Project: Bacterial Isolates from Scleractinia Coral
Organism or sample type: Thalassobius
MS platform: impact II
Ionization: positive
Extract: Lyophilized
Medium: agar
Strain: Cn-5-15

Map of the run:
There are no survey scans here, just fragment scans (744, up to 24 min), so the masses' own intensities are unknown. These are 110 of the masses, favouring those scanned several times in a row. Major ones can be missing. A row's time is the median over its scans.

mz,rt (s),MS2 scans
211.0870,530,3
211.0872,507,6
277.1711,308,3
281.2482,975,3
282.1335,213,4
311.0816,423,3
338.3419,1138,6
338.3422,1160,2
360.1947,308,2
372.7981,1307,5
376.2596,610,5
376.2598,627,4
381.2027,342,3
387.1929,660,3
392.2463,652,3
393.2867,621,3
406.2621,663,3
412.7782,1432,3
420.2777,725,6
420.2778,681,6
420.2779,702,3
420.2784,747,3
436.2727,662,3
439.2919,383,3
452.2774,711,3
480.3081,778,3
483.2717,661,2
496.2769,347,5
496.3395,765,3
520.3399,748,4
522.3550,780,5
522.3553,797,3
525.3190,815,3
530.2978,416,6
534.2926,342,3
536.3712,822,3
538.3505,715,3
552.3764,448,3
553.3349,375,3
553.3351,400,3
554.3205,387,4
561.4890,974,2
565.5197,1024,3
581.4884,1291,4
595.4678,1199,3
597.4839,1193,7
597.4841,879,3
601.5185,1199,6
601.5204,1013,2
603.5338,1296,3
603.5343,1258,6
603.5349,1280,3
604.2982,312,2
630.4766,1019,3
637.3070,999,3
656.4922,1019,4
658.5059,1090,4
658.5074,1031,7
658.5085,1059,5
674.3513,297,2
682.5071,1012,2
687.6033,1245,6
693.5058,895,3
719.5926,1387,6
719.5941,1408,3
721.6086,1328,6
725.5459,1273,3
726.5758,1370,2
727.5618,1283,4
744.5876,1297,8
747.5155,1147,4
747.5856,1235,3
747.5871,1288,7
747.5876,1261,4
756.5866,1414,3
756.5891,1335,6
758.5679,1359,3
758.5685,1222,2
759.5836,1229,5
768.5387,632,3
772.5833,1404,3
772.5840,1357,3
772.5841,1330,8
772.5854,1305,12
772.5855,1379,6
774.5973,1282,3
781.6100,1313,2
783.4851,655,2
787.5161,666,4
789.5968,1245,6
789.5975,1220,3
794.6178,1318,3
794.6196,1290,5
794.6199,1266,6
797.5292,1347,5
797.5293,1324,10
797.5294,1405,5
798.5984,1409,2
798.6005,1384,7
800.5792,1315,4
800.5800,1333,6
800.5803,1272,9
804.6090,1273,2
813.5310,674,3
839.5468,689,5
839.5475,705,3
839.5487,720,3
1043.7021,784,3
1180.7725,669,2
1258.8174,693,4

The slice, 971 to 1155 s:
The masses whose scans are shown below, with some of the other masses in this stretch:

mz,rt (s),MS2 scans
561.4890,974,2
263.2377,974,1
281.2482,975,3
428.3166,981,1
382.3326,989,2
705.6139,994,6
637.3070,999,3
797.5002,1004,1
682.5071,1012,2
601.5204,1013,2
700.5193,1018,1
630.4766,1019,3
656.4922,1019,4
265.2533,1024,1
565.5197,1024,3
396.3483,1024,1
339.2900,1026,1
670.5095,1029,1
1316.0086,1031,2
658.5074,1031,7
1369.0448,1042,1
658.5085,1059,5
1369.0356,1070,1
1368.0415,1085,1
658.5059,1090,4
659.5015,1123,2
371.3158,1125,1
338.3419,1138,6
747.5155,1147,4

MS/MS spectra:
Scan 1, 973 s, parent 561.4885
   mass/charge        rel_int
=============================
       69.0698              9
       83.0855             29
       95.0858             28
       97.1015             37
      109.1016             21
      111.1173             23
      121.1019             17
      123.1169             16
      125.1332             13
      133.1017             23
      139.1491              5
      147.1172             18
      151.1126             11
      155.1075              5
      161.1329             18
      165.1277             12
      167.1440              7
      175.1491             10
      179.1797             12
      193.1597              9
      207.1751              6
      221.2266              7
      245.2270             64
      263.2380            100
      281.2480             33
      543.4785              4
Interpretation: Ion formula C36H65O4+; adduct and structure open.
Assigned peaks:
- 69.0698 C5H9+
- 83.0855 C6H11+
- 95.0858 C7H11+
- 97.1015 C7H13+
- 109.1016 C8H13+
- 111.1173 C8H15+
- 121.1019 C9H13+
- 123.1169 C9H15+
- 125.1332 C9H17+
- 133.1017 C10H13+
- 139.1491 C10H19+
- 147.1172 C11H15+
- 151.1126 C10H15O+
- 155.1075 C9H15O2+
- 161.1329 C12H17+
- 165.1277 C11H17O+
- 167.1440 C11H19O+
- 175.1491 C13H19+
- 179.1797 C13H23+
- 193.1597 C13H21O+
- 207.1751 C14H23O+
- 221.2266 C16H29+
- 245.2270 C18H29+
- 263.2380 C18H31O+
- 281.2480 C18H33O2+

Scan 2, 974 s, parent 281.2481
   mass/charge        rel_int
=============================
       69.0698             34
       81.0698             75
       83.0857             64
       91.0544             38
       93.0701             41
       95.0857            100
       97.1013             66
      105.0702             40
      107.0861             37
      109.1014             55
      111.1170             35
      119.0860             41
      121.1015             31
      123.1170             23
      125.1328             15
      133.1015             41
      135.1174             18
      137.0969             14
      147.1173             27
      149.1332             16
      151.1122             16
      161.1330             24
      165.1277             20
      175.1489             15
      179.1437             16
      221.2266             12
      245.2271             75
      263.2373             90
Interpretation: Ion formula C18H33O2+; adduct and structure open.
Assigned peaks:
- 69.0698 C5H9+
- 81.0698 C6H9+
- 83.0857 C6H11+
- 91.0544 C7H7+
- 93.0701 C7H9+
- 95.0857 C7H11+
- 97.1013 C7H13+
- 105.0702 C8H9+
- 107.0861 C8H11+
- 109.1014 C8H13+
- 111.1170 C8H15+
- 119.0860 C9H11+
- 121.1015 C9H13+
- 123.1170 C9H15+
- 125.1328 C9H17+
- 133.1015 C10H13+
- 135.1174 C10H15+
- 137.0969 C9H13O+
- 147.1173 C11H15+
- 149.1332 C11H17+
- 151.1122 C10H15O+
- 165.1277 C11H17O+
- 179.1437 C12H19O+
- 221.2266 C16H29+ loss of C2H4O2
- 245.2271 C18H29+ loss of 2 H2O
- 263.2373 C18H31O+ loss of H2O

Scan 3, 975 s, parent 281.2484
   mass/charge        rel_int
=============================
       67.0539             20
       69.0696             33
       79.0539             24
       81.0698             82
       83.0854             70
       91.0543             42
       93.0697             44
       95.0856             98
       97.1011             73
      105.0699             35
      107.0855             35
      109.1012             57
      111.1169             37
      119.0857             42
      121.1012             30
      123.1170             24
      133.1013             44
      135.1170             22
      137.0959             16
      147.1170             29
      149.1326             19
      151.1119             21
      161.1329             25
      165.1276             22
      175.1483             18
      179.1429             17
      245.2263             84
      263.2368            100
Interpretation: Ion formula C18H33O2+; adduct and structure open. Likely class: Fatty Acyls.
Assigned peaks:
- 67.0539 C5H7+
- 69.0696 C5H9+
- 79.0539 C6H7+
- 81.0698 C6H9+
- 83.0854 C6H11+
- 91.0543 C7H7+
- 93.0697 C7H9+
- 95.0856 C7H11+
- 97.1011 C7H13+
- 105.0699 C8H9+
- 107.0855 C8H11+
- 109.1012 C8H13+
- 111.1169 C8H15+
- 119.0857 C9H11+
- 121.1012 C9H13+
- 123.1170 C9H15+
- 133.1013 C10H13+
- 135.1170 C10H15+
- 137.0959 C9H13O+
- 147.1170 C11H15+
- 149.1326 C11H17+
- 151.1119 C10H15O+
- 165.1276 C11H17O+
- 179.1429 C12H19O+
- 245.2263 C18H29+ loss of 2 H2O
- 263.2368 C18H31O+ loss of H2O

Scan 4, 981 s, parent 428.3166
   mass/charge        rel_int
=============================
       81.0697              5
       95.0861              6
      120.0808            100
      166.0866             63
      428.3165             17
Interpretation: A weak lead: FA 18:2 amide of phenylalanine, C27H41NO3, [M+H]+.
Assigned peaks:
- 81.0697 C6H9+
- 95.0861 C7H11+
- 120.0808 C8H10N+
- 166.0866 C9H12NO2+
- 428.3165 C27H42NO3+ (precursor)

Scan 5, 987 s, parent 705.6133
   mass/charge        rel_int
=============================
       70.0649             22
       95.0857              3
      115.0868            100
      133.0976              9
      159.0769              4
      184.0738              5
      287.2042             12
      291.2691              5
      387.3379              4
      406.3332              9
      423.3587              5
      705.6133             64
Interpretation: Likely formula C43H80N2O5 ([M+H]+, ion C43H81N2O5+).
Assigned peaks:
- 70.0649 C4H8N+
- 115.0868 C5H11N2O+
- 133.0976 C5H13N2O2+
- 159.0769 C6H11N2O3+
- 291.2691 C20H35O+
- 406.3332 C25H44NO3+
- 423.3587 C25H47N2O3+
- 705.6133 C43H81N2O5+ (precursor)
Ranked candidates for C43H80N2O5 [M+H]+:
- CCCCCCCCC=CCCCCCCCC(=O)OC(C=CCCCCCCCC)CCCCCCCCC(=O)NC(CCCN)C(=O)O (17%)
- CCCCCCCCC=CCCCCCCCC(=O)OC(CCCCCCCC=CCCCCCCCC)CC(=O)NC(CCCN)C(=O)O (in silico) (8%)
- CCCCCCC=CCC=CCCCCCCCCCC(=O)OC(CCCCCCCC)CCCCCCCC(=O)NC(CCCN)C(=O)O (4%)
- other (71%)

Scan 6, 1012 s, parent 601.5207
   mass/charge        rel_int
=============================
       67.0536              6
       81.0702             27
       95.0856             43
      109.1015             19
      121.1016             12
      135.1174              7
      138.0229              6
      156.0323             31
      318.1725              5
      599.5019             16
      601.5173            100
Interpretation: Tentative composition C39H69O4+.
Assigned peaks:
- 67.0536 C5H7+
- 81.0702 C6H9+
- 95.0856 C7H11+
- 109.1015 C8H13+
- 121.1016 C9H13+
- 135.1174 C10H15+
- 601.5173 C39H69O4+ (precursor)

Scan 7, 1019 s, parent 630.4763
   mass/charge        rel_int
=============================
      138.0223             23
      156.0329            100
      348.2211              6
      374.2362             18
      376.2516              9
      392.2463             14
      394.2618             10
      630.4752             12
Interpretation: Tentative composition C35H68NO6S+.
Assigned peaks:
- 138.0223 C3H8NO3S+
- 156.0329 C3H10NO4S+
- 348.2211 C17H34NO4S+
- 374.2362 C19H36NO4S+
- 376.2516 C19H38NO4S+
- 392.2463 C19H38NO5S+
- 394.2618 C19H40NO5S+
- 630.4752 C35H68NO6S+ (precursor)

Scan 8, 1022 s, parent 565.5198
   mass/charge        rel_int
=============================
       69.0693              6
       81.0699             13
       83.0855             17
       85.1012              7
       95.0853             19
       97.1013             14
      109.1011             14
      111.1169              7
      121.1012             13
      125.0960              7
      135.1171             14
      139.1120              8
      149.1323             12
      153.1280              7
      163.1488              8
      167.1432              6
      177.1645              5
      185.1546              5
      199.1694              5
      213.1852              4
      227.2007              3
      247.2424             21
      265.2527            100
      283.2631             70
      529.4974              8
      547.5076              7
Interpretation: Level 3: related to DG 36:2, with -C3H4O (-56.0262 Da). So [M+H]+ of C36H68O4. The link is tentative.
Assigned peaks:
- 69.0693 C5H9+
- 81.0699 C6H9+
- 83.0855 C6H11+
- 85.1012 C6H13+
- 95.0853 C7H11+
- 97.1013 C7H13+
- 109.1011 C8H13+
- 111.1169 C8H15+
- 121.1012 C9H13+
- 125.0960 C8H13O+
- 135.1171 C10H15+
- 139.1120 C9H15O+
- 149.1323 C11H17+
- 153.1280 C10H17O+
- 163.1488 C12H19+
- 167.1432 C11H19O+
- 177.1645 C13H21+
- 199.1694 C12H23O2+
- 213.1852 C13H25O2+
- 247.2424 C18H31+
- 265.2527 C18H33O+
- 283.2631 C18H35O2+
- 529.4974 C36H65O2+ loss of 2 H2O
- 547.5076 C36H67O3+ loss of H2O

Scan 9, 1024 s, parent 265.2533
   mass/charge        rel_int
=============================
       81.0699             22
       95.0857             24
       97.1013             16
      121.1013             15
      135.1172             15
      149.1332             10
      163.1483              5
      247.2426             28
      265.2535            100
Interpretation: Ion formula C18H33O+; adduct and structure open. Likely class: Fatty Acyls.
Assigned peaks:
- 81.0699 C6H9+
- 95.0857 C7H11+
- 97.1013 C7H13+
- 121.1013 C9H13+
- 135.1172 C10H15+
- 149.1332 C11H17+
- 163.1483 C12H19+
- 247.2426 C18H31+ loss of H2O
- 265.2535 C18H33O+ (precursor)

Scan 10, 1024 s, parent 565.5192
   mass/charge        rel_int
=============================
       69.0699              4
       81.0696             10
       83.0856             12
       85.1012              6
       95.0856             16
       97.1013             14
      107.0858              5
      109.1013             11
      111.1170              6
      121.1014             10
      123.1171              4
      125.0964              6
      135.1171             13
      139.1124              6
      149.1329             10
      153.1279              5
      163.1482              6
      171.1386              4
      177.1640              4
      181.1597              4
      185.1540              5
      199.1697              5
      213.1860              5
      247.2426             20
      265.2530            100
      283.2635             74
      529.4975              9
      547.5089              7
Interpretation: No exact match. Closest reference: DG 36:2 ([M+H]+ 621.5453), shifted by -56.0262 (-C3H4O). Ion C36H69O4+, neutral C36H68O4. The formula is firmer than the structure.
Assigned peaks:
- 69.0699 C5H9+
- 81.0696 C6H9+
- 83.0856 C6H11+
- 85.1012 C6H13+
- 95.0856 C7H11+
- 97.1013 C7H13+
- 109.1013 C8H13+
- 111.1170 C8H15+
- 121.1014 C9H13+
- 123.1171 C9H15+
- 125.0964 C8H13O+
- 135.1171 C10H15+
- 139.1124 C9H15O+
- 149.1329 C11H17+
- 153.1279 C10H17O+
- 163.1482 C12H19+
- 171.1386 C10H19O2+
- 177.1640 C13H21+
- 181.1597 C12H21O+
- 199.1697 C12H23O2+
- 213.1860 C13H25O2+
- 247.2426 C18H31+
- 265.2530 C18H33O+
- 283.2635 C18H35O2+
- 529.4975 C36H65O2+ loss of 2 H2O
- 547.5089 C36H67O3+ loss of H2O

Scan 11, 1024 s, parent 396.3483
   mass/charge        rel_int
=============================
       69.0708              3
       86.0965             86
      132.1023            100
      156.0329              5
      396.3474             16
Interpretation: Likely formula C24H45NO3 ([M+H]+, ion C24H46NO3+).
Assigned peaks:
- 86.0965 C5H12N+
- 132.1023 C6H14NO2+
- 396.3474 C24H46NO3+ (precursor)

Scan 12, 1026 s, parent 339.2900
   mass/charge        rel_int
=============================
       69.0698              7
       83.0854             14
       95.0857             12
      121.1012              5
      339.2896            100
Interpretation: Ion formula C21H39O3+; adduct and structure open.
Assigned peaks:
- 69.0698 C5H9+
- 83.0854 C6H11+
- 95.0857 C7H11+
- 121.1012 C9H13+
- 339.2896 C21H39O3+ (precursor)
Ranked candidates for C21H38O3 [M+H]+:
- 1,3-dioxacyclotricos-13-en-2-one, O=C1OCCCCCCCCCC=CCCCCCCCCCO1 (22%)
- 11-ethyl-oxacycloicosane-2,10-dione, CCC1CCCCCCCCCOC(=O)CCCCCCCC1=O (3%)
- other (75%)

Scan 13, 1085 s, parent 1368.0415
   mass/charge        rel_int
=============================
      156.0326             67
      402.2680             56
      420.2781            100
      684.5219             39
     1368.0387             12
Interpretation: Tentative composition C78H147N2O12S2+. Another ion of the same compound would help confirm this.
Assigned peaks:
- 156.0326 C3H10NO4S+
- 402.2680 C21H40NO4S+
- 420.2781 C21H42NO5S+
- 1368.0387 C78H147N2O12S2+ (precursor)

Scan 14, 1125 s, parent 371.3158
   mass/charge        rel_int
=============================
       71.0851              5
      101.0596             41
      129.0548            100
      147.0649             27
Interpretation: Ion formula C22H43O4+; adduct and structure open.
Assigned peaks:
- 71.0851 C5H11+
- 101.0596 C5H9O2+
- 129.0548 C6H9O3+
- 147.0649 C6H11O4+

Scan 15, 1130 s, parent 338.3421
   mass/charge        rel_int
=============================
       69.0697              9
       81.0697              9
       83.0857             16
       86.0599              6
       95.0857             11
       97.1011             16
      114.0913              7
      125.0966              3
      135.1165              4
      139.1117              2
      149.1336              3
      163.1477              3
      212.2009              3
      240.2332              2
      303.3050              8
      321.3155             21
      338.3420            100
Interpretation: C22H43NO, [M+H]+: FA 22:1 amide or an isomer (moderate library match). Double-bond position and branching are not determined.
Assigned peaks:
- 69.0697 C5H9+
- 81.0697 C6H9+
- 83.0857 C6H11+
- 95.0857 C7H11+
- 97.1011 C7H13+
- 114.0913 C6H12NO+
- 135.1165 C10H15+
- 303.3050 C22H39+ loss of H2O + NH3
- 321.3155 C22H41O+ loss of NH3
- 338.3420 C22H44NO+ (precursor)

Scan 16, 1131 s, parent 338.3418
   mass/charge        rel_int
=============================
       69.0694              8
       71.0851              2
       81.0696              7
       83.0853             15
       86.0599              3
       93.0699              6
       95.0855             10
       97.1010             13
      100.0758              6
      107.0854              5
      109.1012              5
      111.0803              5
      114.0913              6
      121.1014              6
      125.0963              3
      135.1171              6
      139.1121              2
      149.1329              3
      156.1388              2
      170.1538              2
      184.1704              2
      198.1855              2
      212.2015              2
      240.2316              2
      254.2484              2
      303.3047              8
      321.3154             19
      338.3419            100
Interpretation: Tentative: FA 22:1 amide (C22H43NO, [M+H]+). The chain is known only by its carbons and double bonds.
Assigned peaks:
- 69.0694 C5H9+
- 71.0851 C5H11+
- 81.0696 C6H9+
- 83.0853 C6H11+
- 86.0599 C4H8NO+
- 93.0699 C7H9+
- 95.0855 C7H11+
- 97.1010 C7H13+
- 100.0758 C5H10NO+
- 107.0854 C8H11+
- 109.1012 C8H13+
- 111.0803 C7H11O+
- 114.0913 C6H12NO+
- 121.1014 C9H13+
- 125.0963 C8H13O+
- 135.1171 C10H15+
- 139.1121 C9H15O+
- 149.1329 C11H17+
- 156.1388 C9H18NO+
- 170.1538 C10H20NO+
- 198.1855 C12H24NO+
- 212.2015 C13H26NO+
- 240.2316 C15H30NO+ loss of C7H14
- 254.2484 C16H32NO+ loss of C6H12
- 303.3047 C22H39+ loss of H2O + NH3
- 321.3154 C22H41O+ loss of NH3
- 338.3419 C22H44NO+ (precursor)

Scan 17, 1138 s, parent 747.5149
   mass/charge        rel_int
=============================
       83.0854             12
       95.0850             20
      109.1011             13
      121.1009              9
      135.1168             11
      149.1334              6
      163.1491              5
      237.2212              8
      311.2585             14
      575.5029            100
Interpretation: Tentative composition C40H76O10P+.
Assigned peaks:
- 83.0854 C6H11+
- 95.0850 C7H11+
- 109.1011 C8H13+
- 121.1009 C9H13+
- 135.1168 C10H15+
- 149.1334 C11H17+
- 163.1491 C12H19+
- 237.2212 C16H29O+
- 311.2585 C19H35O3+
- 575.5029 C37H67O4+

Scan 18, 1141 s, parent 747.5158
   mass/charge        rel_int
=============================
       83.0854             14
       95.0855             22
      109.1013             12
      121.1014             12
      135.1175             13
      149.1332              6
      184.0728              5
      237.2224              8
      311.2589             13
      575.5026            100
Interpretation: Tentative composition C40H76O10P+.
Assigned peaks:
- 83.0854 C6H11+
- 95.0855 C7H11+
- 109.1013 C8H13+
- 121.1014 C9H13+
- 135.1175 C10H15+
- 149.1332 C11H17+
- 237.2224 C16H29O+
- 311.2589 C19H35O3+
- 575.5026 C37H67O4+

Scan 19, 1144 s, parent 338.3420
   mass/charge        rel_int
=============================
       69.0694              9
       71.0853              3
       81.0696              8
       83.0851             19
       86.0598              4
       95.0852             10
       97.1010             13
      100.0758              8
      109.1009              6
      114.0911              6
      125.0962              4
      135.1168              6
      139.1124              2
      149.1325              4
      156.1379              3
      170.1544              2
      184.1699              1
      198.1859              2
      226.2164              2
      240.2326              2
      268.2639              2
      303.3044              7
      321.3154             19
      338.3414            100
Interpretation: [M+H]+ of C22H43NO. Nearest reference: FA 22:1 amide; the fit is partial. The chain is known only by its carbons and double bonds.
Assigned peaks:
- 69.0694 C5H9+
- 71.0853 C5H11+
- 81.0696 C6H9+
- 83.0851 C6H11+
- 86.0598 C4H8NO+
- 95.0852 C7H11+
- 97.1010 C7H13+
- 100.0758 C5H10NO+
- 109.1009 C8H13+
- 114.0911 C6H12NO+
- 125.0962 C8H13O+
- 135.1168 C10H15+
- 139.1124 C9H15O+
- 149.1325 C11H17+
- 156.1379 C9H18NO+
- 170.1544 C10H20NO+
- 198.1859 C12H24NO+
- 226.2164 C14H28NO+
- 240.2326 C15H30NO+ loss of C7H14
- 268.2639 C17H34NO+ loss of C5H10
- 303.3044 C22H39+ loss of H2O + NH3
- 321.3154 C22H41O+ loss of NH3
- 338.3414 C22H44NO+ (precursor)

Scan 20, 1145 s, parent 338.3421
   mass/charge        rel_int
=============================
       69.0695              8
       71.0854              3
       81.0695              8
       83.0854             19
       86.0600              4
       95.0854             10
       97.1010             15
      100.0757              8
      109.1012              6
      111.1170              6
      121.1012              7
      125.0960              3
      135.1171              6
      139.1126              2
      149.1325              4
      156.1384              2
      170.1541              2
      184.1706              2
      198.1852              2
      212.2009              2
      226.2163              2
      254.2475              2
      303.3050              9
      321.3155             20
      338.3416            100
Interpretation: Level 3: C22H43NO | [M+H]+ | FA 22:1 amide or isomer. Double-bond position and branching are not determined.
Assigned peaks:
- 69.0695 C5H9+
- 71.0854 C5H11+
- 81.0695 C6H9+
- 83.0854 C6H11+
- 86.0600 C4H8NO+
- 95.0854 C7H11+
- 97.1010 C7H13+
- 100.0757 C5H10NO+
- 109.1012 C8H13+
- 111.1170 C8H15+
- 121.1012 C9H13+
- 125.0960 C8H13O+
- 135.1171 C10H15+
- 139.1126 C9H15O+
- 149.1325 C11H17+
- 156.1384 C9H18NO+
- 170.1541 C10H20NO+
- 184.1706 C11H22NO+
- 198.1852 C12H24NO+
- 212.2009 C13H26NO+
- 226.2163 C14H28NO+
- 254.2475 C16H32NO+ loss of C6H12
- 303.3050 C22H39+ loss of H2O + NH3
- 321.3155 C22H41O+ loss of NH3
- 338.3416 C22H44NO+ (precursor)

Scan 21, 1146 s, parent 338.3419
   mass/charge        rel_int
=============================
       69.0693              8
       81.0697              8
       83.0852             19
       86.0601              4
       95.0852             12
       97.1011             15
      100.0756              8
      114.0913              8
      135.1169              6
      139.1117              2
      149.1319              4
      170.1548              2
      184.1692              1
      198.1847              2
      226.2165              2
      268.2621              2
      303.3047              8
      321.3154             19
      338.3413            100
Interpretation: Level 3: C22H43NO | [M+H]+ | FA 22:1 amide or isomer.
Assigned peaks:
- 69.0693 C5H9+
- 81.0697 C6H9+
- 83.0852 C6H11+
- 95.0852 C7H11+
- 97.1011 C7H13+
- 100.0756 C5H10NO+
- 114.0913 C6H12NO+
- 135.1169 C10H15+
- 149.1319 C11H17+
- 303.3047 C22H39+ loss of H2O + NH3
- 321.3154 C22H41O+ loss of NH3
- 338.3413 C22H44NO+ (precursor)

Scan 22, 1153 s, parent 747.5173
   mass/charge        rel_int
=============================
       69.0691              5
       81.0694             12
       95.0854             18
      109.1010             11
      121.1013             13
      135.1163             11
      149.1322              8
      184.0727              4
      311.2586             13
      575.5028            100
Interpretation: Tentative composition C40H76O10P+.
Assigned peaks:
- 69.0691 C5H9+
- 81.0694 C6H9+
- 95.0854 C7H11+
- 109.1010 C8H13+
- 121.1013 C9H13+
- 135.1163 C10H15+
- 149.1322 C11H17+
- 311.2586 C19H35O3+
- 575.5028 C37H67O4+

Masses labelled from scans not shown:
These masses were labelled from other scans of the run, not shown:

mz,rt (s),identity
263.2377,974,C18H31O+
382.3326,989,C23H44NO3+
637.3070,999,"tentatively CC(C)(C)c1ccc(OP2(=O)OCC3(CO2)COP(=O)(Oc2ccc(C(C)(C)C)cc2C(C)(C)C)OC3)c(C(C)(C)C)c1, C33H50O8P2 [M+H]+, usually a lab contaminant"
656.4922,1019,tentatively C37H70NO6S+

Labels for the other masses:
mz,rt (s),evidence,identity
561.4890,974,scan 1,C36H65O4+
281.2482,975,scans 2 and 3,C18H33O2+
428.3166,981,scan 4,"tentatively FA 18:2 amide of phenylalanine, C27H41NO3 [M+H]+"
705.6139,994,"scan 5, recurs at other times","probably C43H80N2O5 [M+H]+ (perhaps background, or a peak's tail)"
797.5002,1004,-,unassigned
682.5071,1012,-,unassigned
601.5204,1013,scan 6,tentatively C39H69O4+
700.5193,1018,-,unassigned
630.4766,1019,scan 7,tentatively C35H68NO6S+
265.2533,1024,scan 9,C18H33O+
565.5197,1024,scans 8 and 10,probably C36H68O4 [M+H]+
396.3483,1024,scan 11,probably C24H45NO3 [M+H]+
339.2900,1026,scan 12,C21H39O3+
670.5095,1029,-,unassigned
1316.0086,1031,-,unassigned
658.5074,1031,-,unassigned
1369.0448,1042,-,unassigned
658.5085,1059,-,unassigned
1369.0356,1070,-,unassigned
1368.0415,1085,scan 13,tentatively C78H147N2O12S2+
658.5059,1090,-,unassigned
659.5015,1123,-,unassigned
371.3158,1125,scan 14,C22H43O4+
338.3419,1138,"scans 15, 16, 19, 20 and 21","tentatively FA 22:1 amide or an isomer, C22H43NO [M+H]+, usually a lab contaminant"
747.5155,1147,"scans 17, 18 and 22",tentatively C40H76O10P+